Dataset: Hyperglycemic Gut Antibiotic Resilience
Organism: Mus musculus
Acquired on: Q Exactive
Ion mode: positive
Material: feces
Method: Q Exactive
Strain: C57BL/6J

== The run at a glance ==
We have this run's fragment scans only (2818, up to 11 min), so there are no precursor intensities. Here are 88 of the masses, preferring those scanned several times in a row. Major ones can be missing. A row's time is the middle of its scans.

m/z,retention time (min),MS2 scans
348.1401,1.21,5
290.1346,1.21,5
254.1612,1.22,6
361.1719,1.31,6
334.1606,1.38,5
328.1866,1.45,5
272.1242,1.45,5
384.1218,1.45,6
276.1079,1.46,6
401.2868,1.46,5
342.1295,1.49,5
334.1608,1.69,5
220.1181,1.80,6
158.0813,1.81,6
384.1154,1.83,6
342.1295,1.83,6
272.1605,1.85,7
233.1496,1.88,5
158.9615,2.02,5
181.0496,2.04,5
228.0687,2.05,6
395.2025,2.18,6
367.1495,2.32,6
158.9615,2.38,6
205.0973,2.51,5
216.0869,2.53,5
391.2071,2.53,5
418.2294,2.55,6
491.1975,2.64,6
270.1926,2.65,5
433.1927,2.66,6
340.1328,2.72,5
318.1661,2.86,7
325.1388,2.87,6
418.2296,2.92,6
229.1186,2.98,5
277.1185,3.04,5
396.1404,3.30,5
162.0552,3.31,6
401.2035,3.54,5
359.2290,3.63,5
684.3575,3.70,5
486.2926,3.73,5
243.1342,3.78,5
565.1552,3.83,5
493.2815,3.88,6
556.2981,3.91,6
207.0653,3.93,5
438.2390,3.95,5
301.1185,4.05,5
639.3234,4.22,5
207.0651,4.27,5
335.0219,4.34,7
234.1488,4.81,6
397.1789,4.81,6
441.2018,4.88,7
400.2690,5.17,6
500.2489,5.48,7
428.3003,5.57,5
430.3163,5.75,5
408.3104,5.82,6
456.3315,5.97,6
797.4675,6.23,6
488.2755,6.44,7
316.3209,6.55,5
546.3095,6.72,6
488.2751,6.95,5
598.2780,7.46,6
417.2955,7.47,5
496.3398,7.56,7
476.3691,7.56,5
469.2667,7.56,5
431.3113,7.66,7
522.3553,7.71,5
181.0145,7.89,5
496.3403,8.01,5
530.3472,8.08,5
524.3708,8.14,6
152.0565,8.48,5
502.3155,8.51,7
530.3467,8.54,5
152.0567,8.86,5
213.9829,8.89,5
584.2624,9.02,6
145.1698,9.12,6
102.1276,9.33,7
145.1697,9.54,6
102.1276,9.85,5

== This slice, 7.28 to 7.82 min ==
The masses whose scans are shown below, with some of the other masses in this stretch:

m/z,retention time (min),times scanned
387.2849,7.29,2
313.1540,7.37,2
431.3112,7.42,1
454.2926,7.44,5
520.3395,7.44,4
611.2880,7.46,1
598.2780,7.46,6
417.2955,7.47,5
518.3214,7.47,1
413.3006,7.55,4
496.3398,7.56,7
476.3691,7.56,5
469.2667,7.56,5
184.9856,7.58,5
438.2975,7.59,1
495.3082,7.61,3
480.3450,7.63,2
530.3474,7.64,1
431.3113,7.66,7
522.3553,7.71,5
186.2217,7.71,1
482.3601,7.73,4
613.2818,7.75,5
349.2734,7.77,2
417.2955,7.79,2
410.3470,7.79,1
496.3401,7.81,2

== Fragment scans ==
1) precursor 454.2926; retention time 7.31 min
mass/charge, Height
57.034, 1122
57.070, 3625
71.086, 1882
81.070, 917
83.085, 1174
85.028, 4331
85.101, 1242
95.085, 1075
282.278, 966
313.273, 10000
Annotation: Level 3: LPE 16:0 | C21H44NO7P | [M+H]+.
Assigned peaks: 313.273 C19H37O3+; 282.278 C18H36NO+; 95.085 C7H11+; 85.101 C6H13+; 85.028 C4H5O2+; 83.085 C6H11+; 81.070 C6H9+; 71.086 C5H11+; 57.070 C4H9+; 57.034 C3H5O+

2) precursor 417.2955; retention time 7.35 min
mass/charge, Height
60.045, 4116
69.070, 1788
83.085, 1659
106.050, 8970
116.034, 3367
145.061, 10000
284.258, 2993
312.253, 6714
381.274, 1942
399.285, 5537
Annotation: Ion C21H41N2O6+, likely [M+H]+ of C21H40N2O6; structure open. Confidence 0.98.
Assigned peaks: 399.285 C21H39N2O5+ (H2O lost); 381.274 C21H37N2O4+ (2 H2O lost); 312.253 C18H34NO3+; 284.258 C17H34NO2+; 145.061 C5H9N2O3+; 116.034 C4H6NO3+; 106.050 C3H8NO3+; 83.085 C6H11+; 69.070 C5H9+; 60.045 C2H6NO+
Ranked candidates for C21H40N2O6 [M+H]+: CCCCCCCCCCCCCC(O)CC(=O)NCC(=O)NC(CO)C(=O)O (in silico): 0.15; CC(C)CCCCCCCCCCC(O)CC(=O)NCC(=O)NC(CO)C(=O)O (in silico): 0.06; none of these: 0.79

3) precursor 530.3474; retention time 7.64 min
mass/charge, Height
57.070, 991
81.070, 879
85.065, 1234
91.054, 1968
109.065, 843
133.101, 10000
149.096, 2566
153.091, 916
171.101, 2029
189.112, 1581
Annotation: Ion C31H48NO6+, likely [M+NH4]+ of C31H44O6; structure open. Confidence 0.88.
Assigned peaks: 189.112 C9H17O4+; 171.101 C9H15O3+; 153.091 C9H13O2+; 149.096 C10H13O+; 133.101 C10H13+; 109.065 C7H9O+; 91.054 C7H7+; 85.065 C5H9O+; 81.070 C6H9+; 57.070 C4H9+

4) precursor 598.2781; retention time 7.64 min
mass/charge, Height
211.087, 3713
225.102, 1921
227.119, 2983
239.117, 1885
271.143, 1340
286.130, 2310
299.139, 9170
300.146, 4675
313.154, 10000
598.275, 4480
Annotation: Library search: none. Formula: undetermined.

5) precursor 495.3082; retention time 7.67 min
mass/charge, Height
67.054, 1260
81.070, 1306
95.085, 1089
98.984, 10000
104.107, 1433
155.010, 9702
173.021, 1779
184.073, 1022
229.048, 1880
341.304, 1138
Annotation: Ion C24H48O8P+, likely [M+H]+ of C24H47O8P; structure open. Confidence 0.96.
Assigned peaks: 341.304 C21H41O3+; 229.048 C6H14O7P+; 173.021 C3H10O6P+; 155.010 C3H8O5P+; 98.984 H4O4P+; 95.085 C7H11+; 81.070 C6H9+; 67.054 C5H7+

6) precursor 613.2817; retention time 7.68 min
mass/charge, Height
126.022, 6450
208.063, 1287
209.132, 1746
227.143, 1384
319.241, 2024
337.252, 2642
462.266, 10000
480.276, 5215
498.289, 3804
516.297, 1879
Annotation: Tentatively 3-Sulfocholyltaurine, CC(CCC(=O)NCCS(=O)(=O)O)C1CCC2C3C(O)CC4CC(OS(=O)(=O)O)CCC4(C)C3CC(O)C12C or a related isomer (C26H45NO10S2, [M+NH4]+). Confidence 0.52.
Assigned peaks: 516.297 C26H46NO7S+ (H3NO3S lost); 498.289 C23H48NO6S2+; 227.143 C16H19O+; 208.063 C7H14NO4S+; 126.022 C2H8NO3S+
Ranked candidates for C26H45NO10S2 [M+NH4]+: 3-Sulfocholyltaurine, CC(CCC(=O)NCCS(=O)(=O)O)C1CCC2C3C(O)CC4CC(OS(=O)(=O)O)CCC4(C)C3CC(O)C12C: 0.26; CC(CCC(=O)NCCS(=O)(=O)O)C1CCC2C3C(OS(=O)(=O)O)CC4CC(O)CCC4(C)C3CC(O)C12C: 0.16; none of these: 0.58

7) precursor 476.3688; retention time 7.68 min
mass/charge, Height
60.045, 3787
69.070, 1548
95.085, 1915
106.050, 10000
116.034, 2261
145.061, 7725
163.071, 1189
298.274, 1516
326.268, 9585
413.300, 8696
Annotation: Ion C24H50N3O6+, likely [M+NH4]+ of C24H46N2O6; structure open. Confidence 0.74.
Assigned peaks: 413.300 C22H41N2O5+; 326.268 C19H36NO3+; 298.274 C18H36NO2+; 163.071 C5H11N2O4+; 145.061 C5H9N2O3+; 116.034 C4H6NO3+; 106.050 C3H8NO3+; 95.085 C7H11+; 69.070 C5H9+; 60.045 C2H6NO+

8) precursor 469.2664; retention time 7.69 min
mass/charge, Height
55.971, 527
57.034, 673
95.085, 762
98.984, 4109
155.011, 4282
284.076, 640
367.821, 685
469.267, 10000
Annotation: Tentative composition C23H43NaO6P+. This ion alone may not settle the call. Confidence 0.83.
Assigned peaks: 469.267 C23H43NaO6P+ precursor; 95.085 C7H11+; 57.034 C3H5O+

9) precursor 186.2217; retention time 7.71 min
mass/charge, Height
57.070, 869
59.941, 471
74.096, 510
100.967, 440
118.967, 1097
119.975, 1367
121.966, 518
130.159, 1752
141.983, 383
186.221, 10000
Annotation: Composition C12H28N+; not identified further.

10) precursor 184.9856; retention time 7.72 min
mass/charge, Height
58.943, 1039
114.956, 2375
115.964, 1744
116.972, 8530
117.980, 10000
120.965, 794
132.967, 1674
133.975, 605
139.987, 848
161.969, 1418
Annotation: Likely inorganic or metal-containing ion. Confidence 0.80.

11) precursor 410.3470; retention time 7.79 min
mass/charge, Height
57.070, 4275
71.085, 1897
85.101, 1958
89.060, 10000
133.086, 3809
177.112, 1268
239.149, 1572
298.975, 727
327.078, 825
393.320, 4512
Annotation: Tentatively 2-[2-[2-[2-(2-undecoxyethoxy)ethoxy]ethoxy]ethoxy]ethanol, CCCCCCCCCCCOCCOCCOCCOCCOCCO or a related isomer (C21H44O6, [M+NH4]+). Confidence 0.56.
Assigned peaks: 393.320 C21H45O6+ (NH3 lost); 239.149 C10H23O6+; 85.101 C6H13+; 71.085 C5H11+; 57.070 C4H9+

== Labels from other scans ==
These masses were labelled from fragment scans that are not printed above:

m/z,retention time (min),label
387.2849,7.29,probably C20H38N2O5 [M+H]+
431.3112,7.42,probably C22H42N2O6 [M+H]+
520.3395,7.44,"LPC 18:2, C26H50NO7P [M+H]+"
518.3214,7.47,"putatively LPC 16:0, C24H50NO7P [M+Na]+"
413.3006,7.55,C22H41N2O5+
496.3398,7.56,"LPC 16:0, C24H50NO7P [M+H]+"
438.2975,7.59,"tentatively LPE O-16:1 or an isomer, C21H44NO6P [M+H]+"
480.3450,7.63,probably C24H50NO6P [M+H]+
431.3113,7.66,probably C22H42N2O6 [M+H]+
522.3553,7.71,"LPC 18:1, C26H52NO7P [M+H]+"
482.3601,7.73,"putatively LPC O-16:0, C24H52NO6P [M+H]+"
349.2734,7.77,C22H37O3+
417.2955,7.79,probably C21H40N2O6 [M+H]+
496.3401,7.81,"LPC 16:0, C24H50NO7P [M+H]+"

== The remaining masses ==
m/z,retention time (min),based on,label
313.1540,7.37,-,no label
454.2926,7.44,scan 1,"LPE 16:0, C21H44NO7P [M+H]+"
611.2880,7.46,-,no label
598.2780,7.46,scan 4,no label
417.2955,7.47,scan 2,probably C21H40N2O6 [M+H]+
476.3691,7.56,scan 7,probably C24H46N2O6 [M+NH4]+
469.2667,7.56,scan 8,tentatively C23H43NaO6P+
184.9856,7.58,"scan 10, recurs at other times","probably an inorganic or metal-containing ion (perhaps background, or a peak's tail)"
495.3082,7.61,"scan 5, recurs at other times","probably C24H47O8P [M+H]+ (perhaps background, or a peak's tail)"
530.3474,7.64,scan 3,probably C31H44O6 [M+NH4]+
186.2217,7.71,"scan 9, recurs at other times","probably C12H28N+ (perhaps background, or a peak's tail)"
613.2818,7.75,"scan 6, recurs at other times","tentatively 3-Sulfocholyltaurine or an isomer, C26H45NO10S2 [M+NH4]+ (perhaps background, or a peak's tail)"
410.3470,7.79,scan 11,"tentatively 2-[2-[2-[2-(2-undecoxyethoxy)ethoxy]ethoxy]ethoxy]ethanol or an isomer, C21H44O6 [M+NH4]+, usually a lab contaminant"